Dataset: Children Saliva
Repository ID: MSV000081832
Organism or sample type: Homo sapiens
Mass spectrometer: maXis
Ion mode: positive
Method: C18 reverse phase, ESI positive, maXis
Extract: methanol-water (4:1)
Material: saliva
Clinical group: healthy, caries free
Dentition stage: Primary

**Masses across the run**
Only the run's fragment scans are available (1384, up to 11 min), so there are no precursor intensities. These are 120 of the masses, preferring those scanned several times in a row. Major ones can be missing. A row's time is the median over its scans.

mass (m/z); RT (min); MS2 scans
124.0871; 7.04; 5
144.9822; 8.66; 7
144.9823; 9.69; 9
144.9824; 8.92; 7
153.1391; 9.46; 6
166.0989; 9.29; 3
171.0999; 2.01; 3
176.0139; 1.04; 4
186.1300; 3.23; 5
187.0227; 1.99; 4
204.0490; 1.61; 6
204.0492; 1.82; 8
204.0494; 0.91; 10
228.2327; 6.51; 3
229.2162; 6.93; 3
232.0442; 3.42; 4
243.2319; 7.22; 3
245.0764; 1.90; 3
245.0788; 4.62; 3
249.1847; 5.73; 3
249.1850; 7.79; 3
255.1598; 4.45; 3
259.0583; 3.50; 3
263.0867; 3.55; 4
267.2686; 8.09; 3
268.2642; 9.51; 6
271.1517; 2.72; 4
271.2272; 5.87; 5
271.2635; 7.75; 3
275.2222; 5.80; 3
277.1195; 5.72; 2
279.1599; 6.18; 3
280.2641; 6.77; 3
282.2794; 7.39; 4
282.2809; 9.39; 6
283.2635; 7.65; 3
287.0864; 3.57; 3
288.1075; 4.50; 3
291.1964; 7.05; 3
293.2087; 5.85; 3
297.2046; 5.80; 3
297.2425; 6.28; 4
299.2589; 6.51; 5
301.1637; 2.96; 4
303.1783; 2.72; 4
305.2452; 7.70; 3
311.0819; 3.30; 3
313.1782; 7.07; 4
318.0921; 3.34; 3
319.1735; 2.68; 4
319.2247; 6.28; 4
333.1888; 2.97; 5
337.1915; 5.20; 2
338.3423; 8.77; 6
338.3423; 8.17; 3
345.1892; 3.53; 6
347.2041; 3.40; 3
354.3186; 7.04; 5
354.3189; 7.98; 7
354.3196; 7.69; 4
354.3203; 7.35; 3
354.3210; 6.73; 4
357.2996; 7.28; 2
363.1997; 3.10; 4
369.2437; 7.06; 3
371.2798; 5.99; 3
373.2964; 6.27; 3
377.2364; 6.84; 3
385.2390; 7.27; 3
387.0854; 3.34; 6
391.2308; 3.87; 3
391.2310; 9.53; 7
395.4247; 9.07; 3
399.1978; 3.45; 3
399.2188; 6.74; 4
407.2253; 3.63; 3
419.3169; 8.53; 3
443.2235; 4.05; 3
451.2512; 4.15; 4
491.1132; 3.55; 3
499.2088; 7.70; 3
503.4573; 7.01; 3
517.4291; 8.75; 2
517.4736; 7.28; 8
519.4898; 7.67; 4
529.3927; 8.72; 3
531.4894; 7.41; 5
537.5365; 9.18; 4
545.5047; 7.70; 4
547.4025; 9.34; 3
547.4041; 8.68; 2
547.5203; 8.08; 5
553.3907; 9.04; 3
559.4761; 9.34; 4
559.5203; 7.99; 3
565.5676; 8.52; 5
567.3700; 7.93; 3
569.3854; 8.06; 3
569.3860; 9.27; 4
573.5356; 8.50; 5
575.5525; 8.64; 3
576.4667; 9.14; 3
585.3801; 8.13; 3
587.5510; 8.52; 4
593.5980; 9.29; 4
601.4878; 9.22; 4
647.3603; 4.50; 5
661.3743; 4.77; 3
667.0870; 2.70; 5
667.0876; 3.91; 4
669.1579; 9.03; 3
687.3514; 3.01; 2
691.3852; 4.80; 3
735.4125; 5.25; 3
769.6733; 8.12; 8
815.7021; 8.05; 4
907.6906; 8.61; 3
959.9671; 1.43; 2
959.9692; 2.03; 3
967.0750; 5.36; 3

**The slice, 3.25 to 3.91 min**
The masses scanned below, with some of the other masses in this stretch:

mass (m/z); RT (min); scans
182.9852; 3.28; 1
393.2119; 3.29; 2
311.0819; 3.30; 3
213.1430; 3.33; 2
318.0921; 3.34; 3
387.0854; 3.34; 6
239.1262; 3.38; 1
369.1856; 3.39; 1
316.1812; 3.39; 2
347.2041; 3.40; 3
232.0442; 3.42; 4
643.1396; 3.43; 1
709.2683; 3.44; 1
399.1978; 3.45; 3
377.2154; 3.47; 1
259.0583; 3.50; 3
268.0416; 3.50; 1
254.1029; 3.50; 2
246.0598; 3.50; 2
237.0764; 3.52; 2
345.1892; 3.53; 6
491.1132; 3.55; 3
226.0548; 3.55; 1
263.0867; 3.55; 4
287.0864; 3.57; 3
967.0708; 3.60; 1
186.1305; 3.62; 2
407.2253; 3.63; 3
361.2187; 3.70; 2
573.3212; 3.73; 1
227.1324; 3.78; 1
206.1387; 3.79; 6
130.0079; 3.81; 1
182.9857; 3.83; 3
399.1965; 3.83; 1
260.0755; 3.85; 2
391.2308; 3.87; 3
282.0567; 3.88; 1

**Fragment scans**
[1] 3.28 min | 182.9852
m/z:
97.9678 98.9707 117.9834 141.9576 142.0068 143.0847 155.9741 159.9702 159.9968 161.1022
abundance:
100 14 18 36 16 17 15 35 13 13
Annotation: Reads as iron adduct ion (FeC5H7N2O2+). (p = 0.70)

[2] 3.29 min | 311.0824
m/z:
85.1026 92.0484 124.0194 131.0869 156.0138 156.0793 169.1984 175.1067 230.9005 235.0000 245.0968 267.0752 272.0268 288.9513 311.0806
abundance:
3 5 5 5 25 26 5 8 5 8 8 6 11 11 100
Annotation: Composition C12H15N4O4S+; not identified further.

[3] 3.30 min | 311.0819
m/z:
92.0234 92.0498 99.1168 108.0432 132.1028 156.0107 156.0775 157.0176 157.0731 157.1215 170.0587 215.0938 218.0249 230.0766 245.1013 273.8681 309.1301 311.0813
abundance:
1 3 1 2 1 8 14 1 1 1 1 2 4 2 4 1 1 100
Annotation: [M+H]+ of C12H14N4O4S, probably Sulfadimethoxine, COc1cc(NS(=O)(=O)c2ccc(N)cc2)nc(OC)n1. (p = 0.75). Class: Benzene and substituted derivatives.
Annotated peaks: 92.0234 C4H2N3+ | 92.0498 C6H6N+ from *c1ccc(N)cc1 | 108.0432 C4H4N4+• | 156.0107 C6H6NO2S+ from *S(=O)(=O)c1ccc(N)cc1 | 156.0775 C6H10N3O2+ from *Nc1cc(OC)nc(OC)n1 | 157.0176 C4H5N4OS+ | 215.0938 C11H11N4O+ (loss of CH4O3S) | 218.0249 C9H6N4OS+• | 311.0813 precursor
Structure candidates for C12H14N4O4S [M+H]+, most likely first: Sulfadimethoxine, COc1cc(NS(=O)(=O)c2ccc(N)cc2)nc(OC)n1, p=75% | sulphamoprine, COc1cc(OC)nc(NS(=O)(=O)c2ccc(N)cc2)n1, p=9% | Sulfadoxine, COc1ncnc(NS(=O)(=O)c2ccc(N)cc2)c1OC, p=5% | not listed, p=11%

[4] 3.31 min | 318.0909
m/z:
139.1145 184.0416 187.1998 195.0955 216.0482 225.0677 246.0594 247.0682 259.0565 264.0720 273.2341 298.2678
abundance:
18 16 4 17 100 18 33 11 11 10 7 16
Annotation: Formula candidates: C15H16N3O3S+ 0.61. Top candidate: [M+H]+ of C15H15N3O3S. If C15H16N3O3S+: assigned ions: 246.0594 C13H12NO2S+, 225.0677 C10H13N2O2S+, 216.0482 C12H10NOS+, 184.0416 C8H10NO2S+. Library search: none.

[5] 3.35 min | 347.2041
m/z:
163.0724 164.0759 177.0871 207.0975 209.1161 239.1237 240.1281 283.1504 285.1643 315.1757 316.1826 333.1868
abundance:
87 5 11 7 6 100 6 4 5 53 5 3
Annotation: Tentatively COCNc1nc(N(COC)COC)nc(N(COC)COC)n1 (C13H26N6O5, [M+H]+). (p = 0.68). Class: Triazines.
Annotated peaks: 163.0724 C6H7N6+ | 207.0975 C7H15N2O5+ | 283.1504 C11H19N6O3+ | 315.1757 C12H23N6O4+ (loss of CH4O)
Structure candidates for C13H26N6O5 [M+H]+, most likely first: COCNc1nc(N(COC)COC)nc(N(COC)COC)n1, p=68% | not listed, p=32%

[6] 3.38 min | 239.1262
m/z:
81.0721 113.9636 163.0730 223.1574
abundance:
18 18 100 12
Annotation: Tentative composition C11H20NaO4+. (p = 0.53).
Annotated peaks: 163.0730 C8H12NaO2+ (loss of C3H8O2)

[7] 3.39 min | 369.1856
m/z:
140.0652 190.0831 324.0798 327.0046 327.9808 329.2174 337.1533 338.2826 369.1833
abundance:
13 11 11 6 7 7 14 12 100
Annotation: Elutes with scan 5, and together they fit one molecule, C13H26N6O5, as [M+H]+ there and [M+Na]+ here. The ion is then C13H26N6NaO5+.

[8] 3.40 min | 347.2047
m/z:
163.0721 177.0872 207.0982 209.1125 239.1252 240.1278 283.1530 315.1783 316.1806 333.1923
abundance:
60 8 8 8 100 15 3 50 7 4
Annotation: Tentatively COCNc1nc(N(COC)COC)nc(N(COC)COC)n1 (C13H26N6O5, [M+H]+). (p = 0.68). Class: Triazines.
Annotated peaks: 207.0982 C7H15N2O5+ | 209.1125 C7H17N2O5+ | 239.1252 C11H17N3O3+• | 315.1783 C12H23N6O4+ (loss of CH4O)
Structure candidates for C13H26N6O5 [M+H]+, most likely first: COCNc1nc(N(COC)COC)nc(N(COC)COC)n1, p=68% | not listed, p=32%

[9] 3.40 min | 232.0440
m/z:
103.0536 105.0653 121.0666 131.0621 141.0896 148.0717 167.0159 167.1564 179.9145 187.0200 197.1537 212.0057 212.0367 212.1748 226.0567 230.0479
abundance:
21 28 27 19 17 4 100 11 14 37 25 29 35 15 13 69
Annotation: Mass differences fit HF to 212.0367. Small ions: 103.0536 C8H7+. No formula scored well. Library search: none.

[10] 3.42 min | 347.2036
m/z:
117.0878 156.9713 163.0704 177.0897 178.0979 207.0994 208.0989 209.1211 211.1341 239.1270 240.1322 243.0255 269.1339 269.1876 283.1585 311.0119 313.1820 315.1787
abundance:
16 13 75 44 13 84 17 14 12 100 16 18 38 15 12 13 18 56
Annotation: C13H27N6O5+; most likely C13H26N6O5 as [M+H]+. No structure assigned. (p = 0.73).
Annotated peaks: 163.0704 C5H11N2O4+ | 178.0979 C9H12N3O+ | 207.0994 C10H13N3O2+• | 239.1270 C11H17N3O3+• | 269.1339 C10H17N6O3+ | 315.1787 C12H23N6O4+ (loss of CH4O)
Structure candidates for C13H26N6O5 [M+H]+, most likely first: CCN(COC)c1nc(N(CO)COC)nc(N(CO)COC)n1, p=29% | COCNc1nc(N(COC)COC)nc(N(COC)COC)n1, p=12% | COCN(COC)c1nc(NC(C)O)nc(N(COC)C(C)O)n1, p=5% | COCN(COC)c1nc(CCNO)nc(N(COC)COC)n1, p=3% | not listed, p=51%

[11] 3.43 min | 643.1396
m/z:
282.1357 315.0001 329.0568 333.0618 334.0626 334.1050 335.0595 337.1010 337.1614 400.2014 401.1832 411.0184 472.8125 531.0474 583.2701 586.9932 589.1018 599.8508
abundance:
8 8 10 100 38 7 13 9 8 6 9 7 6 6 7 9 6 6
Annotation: Tentative composition C24H28N8NaO8S2+. A better scan would help confirm this. (p = 0.75)

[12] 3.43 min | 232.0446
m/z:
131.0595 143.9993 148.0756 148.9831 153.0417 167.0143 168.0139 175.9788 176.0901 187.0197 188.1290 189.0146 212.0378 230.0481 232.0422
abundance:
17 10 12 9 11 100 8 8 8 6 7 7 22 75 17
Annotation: C9H11FNO3S+; most likely C9H10FNO3S as [M+H]+. No structure assigned. (p = 0.78). Class: Benzene and substituted derivatives.
Annotated peaks: 153.0417 C7H7NO3+• | 167.0143 C8H4FO3+ | 212.0378 C9H10NO3S+ (loss of HF) | 232.0422 precursor
Structure candidates for C9H10FNO3S [M+H]+, most likely first: 4-(2-formamidoethyl)benzenesulfonyl fluoride, O=CNCCc1ccc(S(=O)(=O)F)cc1, p=18% | NC(=O)CCc1ccc(S(=O)(=O)F)cc1 (in silico), p=5% | not listed, p=77%

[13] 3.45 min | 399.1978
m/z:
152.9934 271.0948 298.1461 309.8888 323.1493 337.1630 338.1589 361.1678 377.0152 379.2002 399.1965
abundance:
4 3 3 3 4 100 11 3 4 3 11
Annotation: Composition C14H28N6NaO6+; not identified further. Another ion of the same compound would help confirm this.

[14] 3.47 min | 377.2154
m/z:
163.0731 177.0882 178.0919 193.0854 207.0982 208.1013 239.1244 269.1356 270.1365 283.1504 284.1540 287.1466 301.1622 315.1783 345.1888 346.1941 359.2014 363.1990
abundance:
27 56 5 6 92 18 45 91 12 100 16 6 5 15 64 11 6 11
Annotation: [M+H]+ of C14H28N6O6, probably COCN(CO)c1nc(N(COC)COC)nc(N(COC)COC)n1. (p = 0.78). Class: Organonitrogen compounds.
Annotated peaks: 163.0731 C6H7N6+ | 177.0882 C7H9N6+ | 239.1244 C8H19N2O6+ | 269.1356 C12H19N3O4+• | 283.1504 C11H19N6O3+ | 287.1466 C10H19N6O4+ (loss of C4H10O2) | 301.1622 C11H21N6O4+ (loss of C3H8O2) | 315.1783 C12H23N6O4+ (loss of C2H6O2) | 345.1888 C13H25N6O5+ (loss of CH4O) | 359.2014 C14H27N6O5+ (loss of H2O) | 363.1990 C13H27N6O6+ (loss of CH2)
Structure candidates for C14H28N6O6 [M+H]+, most likely first: COCN(CO)c1nc(N(COC)COC)nc(N(COC)COC)n1, p=78% | COCN(COC)c1nc(N(COC)COC)nc(N(COC)OC)n1, p=5% | not listed, p=17%

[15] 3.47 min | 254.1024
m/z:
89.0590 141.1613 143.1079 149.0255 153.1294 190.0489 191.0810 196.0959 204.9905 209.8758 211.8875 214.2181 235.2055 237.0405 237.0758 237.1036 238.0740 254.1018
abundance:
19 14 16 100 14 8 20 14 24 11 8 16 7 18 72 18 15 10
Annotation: Tentative composition C12H16NO5+. (p = 0.61).
Annotated peaks: 89.0590 C4H9O2+ | 190.0489 C10H8NO3+ | 196.0959 C10H14NO3+ (loss of C2H2O2) | 237.0758 C12H13O5+ (loss of NH3) | 254.1018 precursor

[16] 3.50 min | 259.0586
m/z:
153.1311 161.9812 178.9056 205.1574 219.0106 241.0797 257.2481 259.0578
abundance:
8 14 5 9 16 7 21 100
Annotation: Tentative composition C12H12NaO5+. Another ion of the same compound would help confirm this.

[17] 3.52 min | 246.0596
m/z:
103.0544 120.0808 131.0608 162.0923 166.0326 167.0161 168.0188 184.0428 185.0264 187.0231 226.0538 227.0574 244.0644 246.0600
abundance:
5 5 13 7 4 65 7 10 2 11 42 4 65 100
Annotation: Composition C10H13FNO3S+; not identified further. (p = 0.99). Class: Benzene and substituted derivatives.
Annotated peaks: 187.0231 C8H8FO2S+ (loss of C2H5NO) | 226.0538 C10H12NO3S+ (loss of HF) | 246.0600 precursor

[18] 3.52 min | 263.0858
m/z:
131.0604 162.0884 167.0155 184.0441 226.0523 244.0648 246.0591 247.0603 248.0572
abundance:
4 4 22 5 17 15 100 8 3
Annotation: [M+NH4]+ of C10H12FNO3S, probably 4-(2-acetamidoethyl)benzenesulfonyl fluoride, CC(=O)NCCc1ccc(S(=O)(=O)F)cc1. (p = 0.74). Class: Benzene and substituted derivatives.
Annotated peaks: 167.0155 C8H7O2S+ | 184.0441 C5H11FNO3S+ (loss of C5H5N) | 246.0591 C10H13FNO3S+ (loss of NH3)
Structure candidates for C10H12FNO3S [M+NH4]+, most likely first: 4-(2-acetamidoethyl)benzenesulfonyl fluoride, CC(=O)NCCc1ccc(S(=O)(=O)F)cc1, p=74% | not listed, p=26%

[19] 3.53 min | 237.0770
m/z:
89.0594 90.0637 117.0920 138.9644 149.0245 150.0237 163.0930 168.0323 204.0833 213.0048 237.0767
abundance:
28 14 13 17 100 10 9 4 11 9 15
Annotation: Composition C12H13O5+; not identified further. A better scan would help confirm this.

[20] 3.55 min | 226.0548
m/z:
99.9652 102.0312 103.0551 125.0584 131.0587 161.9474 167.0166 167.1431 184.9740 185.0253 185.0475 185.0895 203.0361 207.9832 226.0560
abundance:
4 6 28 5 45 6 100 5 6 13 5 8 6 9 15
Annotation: Tentative composition C10H12NO3S+. A better scan would help confirm this. (p = 0.75).
Annotated peaks: 103.0551 C8H7+ | 167.0166 C8H7O2S+ (loss of C2H5NO) | 185.0253 C8H9O3S+ (loss of C2H3N)

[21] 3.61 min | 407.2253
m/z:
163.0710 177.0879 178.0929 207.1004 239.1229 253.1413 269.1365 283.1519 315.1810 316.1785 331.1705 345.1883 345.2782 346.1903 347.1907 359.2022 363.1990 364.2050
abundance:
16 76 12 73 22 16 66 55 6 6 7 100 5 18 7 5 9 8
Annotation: Tentative composition C15H31N6O7+. (p = 0.63).
Annotated peaks: 163.0710 C5H11N2O4+ | 239.1229 C8H19N2O6+ | 253.1413 C12H19N3O3+• | 283.1519 C13H21N3O4+• | 331.1705 C12H23N6O5+ (loss of C3H8O2) | 345.1883 C13H25N6O5+ (loss of C2H6O2) | 359.2022 C14H27N6O5+ (loss of CH4O2) | 363.1990 C13H27N6O6+ (loss of C2H4O)
Structure candidates for C15H30N6O7 [M+H]+, most likely first: COCOCN(COC)c1nc(N(CO)COC)nc(N(COC)COC)n1, p=26% | not listed, p=74%

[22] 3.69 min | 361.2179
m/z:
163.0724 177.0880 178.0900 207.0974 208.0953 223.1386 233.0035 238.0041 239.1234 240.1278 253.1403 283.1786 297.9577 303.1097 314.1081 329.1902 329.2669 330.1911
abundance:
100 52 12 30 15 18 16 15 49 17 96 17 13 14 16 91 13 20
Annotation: C14H29N6O5+; most likely C14H28N6O5 as [M+H]+. No structure assigned. A better scan would help confirm this. (p = 0.74).
Annotated peaks: 207.0974 C7H15N2O5+ | 208.0953 C11H14NO3+ | 223.1386 C7H19N4O4+ | 253.1403 C12H19N3O3+•
Structure candidates for C14H28N6O5 [M+H]+, most likely first: CCN(COC)c1nc(N(CO)COC)nc(N(COC)COC)n1, p=7% | COCN(COC)c1nc(N(C)CCO)nc(N(COC)COC)n1, p=3% | COCN(C)c1nc(N(CCO)COC)nc(N(COC)COC)n1, p=3% | COCN(C)c1nc(N(CCO)COC)nc(N(CCO)COC)n1, p=3% | not listed, p=84%

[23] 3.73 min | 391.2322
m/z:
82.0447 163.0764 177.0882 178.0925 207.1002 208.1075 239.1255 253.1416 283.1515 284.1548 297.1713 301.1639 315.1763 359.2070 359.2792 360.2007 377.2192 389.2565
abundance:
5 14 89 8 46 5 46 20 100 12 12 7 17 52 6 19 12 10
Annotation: Tentatively Hexa(methoxymethyl)melamine, COCN(COC)c1nc(N(COC)COC)nc(N(COC)COC)n1 (C15H30N6O6, [M+H]+). (p = 0.53). Class: Organonitrogen compounds.
Annotated peaks: 177.0882 C7H9N6+ | 208.1075 C10H14N3O2+ | 239.1255 C11H17N3O3+• | 283.1515 C13H21N3O4+• | 315.1763 C12H23N6O4+ (loss of C3H8O2)
Structure candidates for C15H30N6O6 [M+H]+, most likely first: Hexa(methoxymethyl)melamine, COCN(COC)c1nc(N(COC)COC)nc(N(COC)COC)n1, p=53% | not listed, p=47%

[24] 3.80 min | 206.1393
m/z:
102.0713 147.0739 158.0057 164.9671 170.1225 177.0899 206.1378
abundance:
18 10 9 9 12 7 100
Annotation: Composition C9H20NO4+; not identified further. A better scan would help confirm this.

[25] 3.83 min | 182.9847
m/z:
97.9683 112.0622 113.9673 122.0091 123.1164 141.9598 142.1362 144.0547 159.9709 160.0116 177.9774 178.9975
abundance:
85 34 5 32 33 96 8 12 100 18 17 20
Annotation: Reads as iron adduct ion (FeC5H7N2O2+). (p = 0.70)

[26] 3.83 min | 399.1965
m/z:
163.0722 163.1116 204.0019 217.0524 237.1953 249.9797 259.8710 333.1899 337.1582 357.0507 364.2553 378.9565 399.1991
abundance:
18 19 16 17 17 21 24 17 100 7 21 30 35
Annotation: Tentatively COCN(CO)c1nc(N(COC)COC)nc(N(COC)COC)n1 (C14H28N6O6, [M+Na]+). Another ion of the same compound would help confirm this. (p = 0.59).
Annotated peaks: 237.1953 C12H23N5+• | 337.1582 C12H22N6NaO4+ (loss of C2H6O2) | 399.1991 precursor

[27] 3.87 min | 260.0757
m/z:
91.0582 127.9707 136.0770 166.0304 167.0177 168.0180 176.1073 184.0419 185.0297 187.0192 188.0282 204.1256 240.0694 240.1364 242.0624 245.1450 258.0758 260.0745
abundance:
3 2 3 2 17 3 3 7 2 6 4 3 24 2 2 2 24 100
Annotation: Mass differences fit HF to 240.0694. No formula scored well. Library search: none.

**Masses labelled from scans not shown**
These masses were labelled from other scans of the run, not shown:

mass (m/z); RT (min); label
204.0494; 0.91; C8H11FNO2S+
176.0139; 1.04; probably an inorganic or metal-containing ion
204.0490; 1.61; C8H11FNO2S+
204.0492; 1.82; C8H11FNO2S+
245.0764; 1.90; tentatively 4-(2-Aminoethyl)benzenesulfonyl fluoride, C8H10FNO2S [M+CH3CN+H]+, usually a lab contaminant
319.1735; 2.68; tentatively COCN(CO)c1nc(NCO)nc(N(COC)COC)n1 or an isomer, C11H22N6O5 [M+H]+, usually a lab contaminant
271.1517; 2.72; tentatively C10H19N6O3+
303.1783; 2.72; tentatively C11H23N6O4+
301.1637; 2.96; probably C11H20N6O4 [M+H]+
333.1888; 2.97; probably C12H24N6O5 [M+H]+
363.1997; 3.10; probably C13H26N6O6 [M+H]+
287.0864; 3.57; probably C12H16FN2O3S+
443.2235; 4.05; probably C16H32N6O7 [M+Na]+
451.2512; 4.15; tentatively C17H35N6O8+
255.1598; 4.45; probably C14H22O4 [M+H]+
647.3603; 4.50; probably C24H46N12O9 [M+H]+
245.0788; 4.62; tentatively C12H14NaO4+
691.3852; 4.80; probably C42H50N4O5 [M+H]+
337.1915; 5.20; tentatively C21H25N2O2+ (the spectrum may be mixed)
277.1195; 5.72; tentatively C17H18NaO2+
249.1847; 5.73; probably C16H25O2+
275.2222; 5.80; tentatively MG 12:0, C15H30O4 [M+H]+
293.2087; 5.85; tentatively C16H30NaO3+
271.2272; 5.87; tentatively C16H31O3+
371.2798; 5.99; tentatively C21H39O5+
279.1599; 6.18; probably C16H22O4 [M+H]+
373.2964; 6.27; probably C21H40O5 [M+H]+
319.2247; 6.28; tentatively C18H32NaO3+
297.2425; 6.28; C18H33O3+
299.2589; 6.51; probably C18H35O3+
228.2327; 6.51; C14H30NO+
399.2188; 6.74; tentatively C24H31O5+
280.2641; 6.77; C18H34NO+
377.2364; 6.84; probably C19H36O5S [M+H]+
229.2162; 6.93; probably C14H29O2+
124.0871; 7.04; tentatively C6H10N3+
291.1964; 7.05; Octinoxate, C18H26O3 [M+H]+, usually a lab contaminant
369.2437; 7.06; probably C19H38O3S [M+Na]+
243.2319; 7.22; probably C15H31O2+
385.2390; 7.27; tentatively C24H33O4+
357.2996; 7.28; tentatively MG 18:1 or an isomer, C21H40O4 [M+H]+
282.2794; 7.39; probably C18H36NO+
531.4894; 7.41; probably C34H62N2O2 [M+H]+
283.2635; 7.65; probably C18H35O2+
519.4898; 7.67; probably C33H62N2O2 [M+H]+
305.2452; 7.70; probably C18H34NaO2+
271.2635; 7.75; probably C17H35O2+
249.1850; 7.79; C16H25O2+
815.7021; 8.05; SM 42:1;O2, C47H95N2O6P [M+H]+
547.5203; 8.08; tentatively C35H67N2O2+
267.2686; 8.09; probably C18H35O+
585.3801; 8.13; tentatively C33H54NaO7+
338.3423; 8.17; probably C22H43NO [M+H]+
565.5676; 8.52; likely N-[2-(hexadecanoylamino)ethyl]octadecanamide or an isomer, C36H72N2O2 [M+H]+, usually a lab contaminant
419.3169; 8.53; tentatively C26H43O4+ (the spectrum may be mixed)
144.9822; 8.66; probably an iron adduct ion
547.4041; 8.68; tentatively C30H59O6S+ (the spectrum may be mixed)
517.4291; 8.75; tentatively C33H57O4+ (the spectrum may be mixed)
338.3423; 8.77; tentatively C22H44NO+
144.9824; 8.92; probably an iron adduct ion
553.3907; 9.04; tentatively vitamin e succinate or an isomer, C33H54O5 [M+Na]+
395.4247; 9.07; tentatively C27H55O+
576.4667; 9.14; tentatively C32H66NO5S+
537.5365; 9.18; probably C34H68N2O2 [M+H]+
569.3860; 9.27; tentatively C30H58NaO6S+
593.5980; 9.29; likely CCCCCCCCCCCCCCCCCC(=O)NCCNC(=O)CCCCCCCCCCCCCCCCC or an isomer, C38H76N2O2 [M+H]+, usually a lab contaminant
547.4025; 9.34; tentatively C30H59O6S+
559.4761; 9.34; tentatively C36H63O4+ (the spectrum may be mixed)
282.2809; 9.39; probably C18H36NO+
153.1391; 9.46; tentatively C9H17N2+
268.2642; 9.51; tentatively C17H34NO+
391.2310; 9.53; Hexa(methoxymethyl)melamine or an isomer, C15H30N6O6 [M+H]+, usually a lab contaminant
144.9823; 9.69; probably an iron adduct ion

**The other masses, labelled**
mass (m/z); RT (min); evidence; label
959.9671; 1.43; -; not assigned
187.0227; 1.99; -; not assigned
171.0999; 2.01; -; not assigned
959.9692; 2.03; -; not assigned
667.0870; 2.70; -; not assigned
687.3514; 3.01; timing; probably [2M+Na]+ of the molecule that gives 333.1888 (C12H24N6O5)
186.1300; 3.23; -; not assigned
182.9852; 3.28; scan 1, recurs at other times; probably an iron adduct ion (perhaps background, or a peak's tail)
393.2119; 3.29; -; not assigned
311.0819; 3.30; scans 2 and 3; likely Sulfadimethoxine, C12H14N4O4S [M+H]+, often an added standard
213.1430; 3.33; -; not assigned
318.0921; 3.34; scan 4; not assigned
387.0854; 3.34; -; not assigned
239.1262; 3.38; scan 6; tentatively C11H20NaO4+
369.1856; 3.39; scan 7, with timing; probably [M+Na]+ of the molecule that gives 347.2041 (tentatively COCNc1nc(N(COC)COC)nc(N(COC)COC)n1), usually a lab contaminant
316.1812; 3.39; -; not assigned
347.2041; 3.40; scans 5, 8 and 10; tentatively COCNc1nc(N(COC)COC)nc(N(COC)COC)n1, C13H26N6O5 [M+H]+, usually a lab contaminant
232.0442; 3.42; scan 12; probably C9H10FNO3S [M+H]+
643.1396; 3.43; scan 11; tentatively C24H28N8NaO8S2+
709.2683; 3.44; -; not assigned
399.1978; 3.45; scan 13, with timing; probably [M+Na]+ of the molecule that gives 377.2154 (likely COCN(CO)c1nc(N(COC)COC)nc(N(COC)COC)n1), usually a lab contaminant
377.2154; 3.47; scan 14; likely COCN(CO)c1nc(N(COC)COC)nc(N(COC)COC)n1, C14H28N6O6 [M+H]+, usually a lab contaminant
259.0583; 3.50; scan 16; tentatively C12H12NaO5+
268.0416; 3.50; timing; probably [M+Na]+ of the molecule that gives 263.0867 (likely 4-(2-acetamidoethyl)benzenesulfonyl fluoride)
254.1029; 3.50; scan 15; tentatively C12H16NO5+
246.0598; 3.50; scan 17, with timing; probably [M+H]+ of the molecule that gives 263.0867 (likely 4-(2-acetamidoethyl)benzenesulfonyl fluoride)
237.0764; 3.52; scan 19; probably C12H13O5+
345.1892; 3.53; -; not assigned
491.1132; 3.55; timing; probably [2M+H]+ of the molecule that gives 263.0867 (likely 4-(2-acetamidoethyl)benzenesulfonyl fluoride)
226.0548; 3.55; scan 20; tentatively C10H12NO3S+
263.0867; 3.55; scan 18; likely 4-(2-acetamidoethyl)benzenesulfonyl fluoride, C10H12FNO3S [M+NH4]+
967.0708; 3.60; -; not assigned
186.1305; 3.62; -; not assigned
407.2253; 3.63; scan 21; tentatively C15H31N6O7+
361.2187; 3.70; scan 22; probably C14H28N6O5 [M+H]+
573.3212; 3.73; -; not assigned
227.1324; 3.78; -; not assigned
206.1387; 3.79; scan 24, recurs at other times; probably C9H20NO4+ (perhaps background, or a peak's tail)
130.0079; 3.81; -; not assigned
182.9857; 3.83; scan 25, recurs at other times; probably an iron adduct ion (perhaps background, or a peak's tail)
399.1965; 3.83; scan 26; tentatively COCN(CO)c1nc(N(COC)COC)nc(N(COC)COC)n1, C14H28N6O6 [M+Na]+, usually a lab contaminant
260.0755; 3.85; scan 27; not assigned
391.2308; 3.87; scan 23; tentatively Hexa(methoxymethyl)melamine, C15H30N6O6 [M+H]+, usually a lab contaminant
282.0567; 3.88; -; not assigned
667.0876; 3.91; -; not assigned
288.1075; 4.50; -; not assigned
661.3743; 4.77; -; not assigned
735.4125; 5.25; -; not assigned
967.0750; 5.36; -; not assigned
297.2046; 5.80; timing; probably [M+Na]+ of the molecule that gives 275.2222 (tentatively MG 12:0)
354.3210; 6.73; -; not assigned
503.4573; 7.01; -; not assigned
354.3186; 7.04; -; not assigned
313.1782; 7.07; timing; probably [M+Na]+ of the molecule that gives 291.1964 (Octinoxate), usually a lab contaminant
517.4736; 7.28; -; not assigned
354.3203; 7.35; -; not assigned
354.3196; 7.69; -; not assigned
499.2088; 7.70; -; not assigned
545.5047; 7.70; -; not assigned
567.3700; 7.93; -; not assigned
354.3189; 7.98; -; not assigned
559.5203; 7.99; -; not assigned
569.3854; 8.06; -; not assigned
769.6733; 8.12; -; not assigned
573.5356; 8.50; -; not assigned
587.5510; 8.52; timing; probably [M+Na]+ of the molecule that gives 565.5676 (likely N-[2-(hexadecanoylamino)ethyl]octadecanamide or an isomer), usually a lab contaminant
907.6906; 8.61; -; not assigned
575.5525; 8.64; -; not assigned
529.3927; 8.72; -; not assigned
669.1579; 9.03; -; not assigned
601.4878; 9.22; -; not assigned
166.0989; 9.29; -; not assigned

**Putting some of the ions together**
- At 2.97 min, 2 masses probably come from one molecule, C12H24N6O5: 333.1888 [M+H]+ and 687.3514 [2M+Na]+.
- At 3.40 min, 2 masses probably come from one molecule, tentatively COCNc1nc(N(COC)COC)nc(N(COC)COC)n1 (C13H26N6O5), usually a lab contaminant: 347.2041 [M+H]+ and 369.1856 [M+Na]+.
- At 3.47 min, 2 masses probably come from one molecule, likely COCN(CO)c1nc(N(COC)COC)nc(N(COC)COC)n1 (C14H28N6O6), usually a lab contaminant: 377.2154 [M+H]+ and 399.1978 [M+Na]+.
- At 3.55 min, 4 masses probably come from one molecule, likely 4-(2-acetamidoethyl)benzenesulfonyl fluoride (C10H12FNO3S): 263.0867 [M+NH4]+, 246.0598 [M+H]+, 268.0416 [M+Na]+ and 491.1132 [2M+H]+.
- At 5.80 min, 2 masses probably come from one molecule, tentatively MG 12:0 (C15H30O4): 275.2222 [M+H]+ and 297.2046 [M+Na]+.
- At 7.05 min, 2 masses probably come from one molecule, Octinoxate (C18H26O3), usually a lab contaminant: 291.1964 [M+H]+ and 313.1782 [M+Na]+.
- At 8.52 min, 2 masses probably come from one molecule, likely N-[2-(hexadecanoylamino)ethyl]octadecanamide or an isomer (C36H72N2O2), usually a lab contaminant: 565.5676 [M+H]+ and 587.5510 [M+Na]+.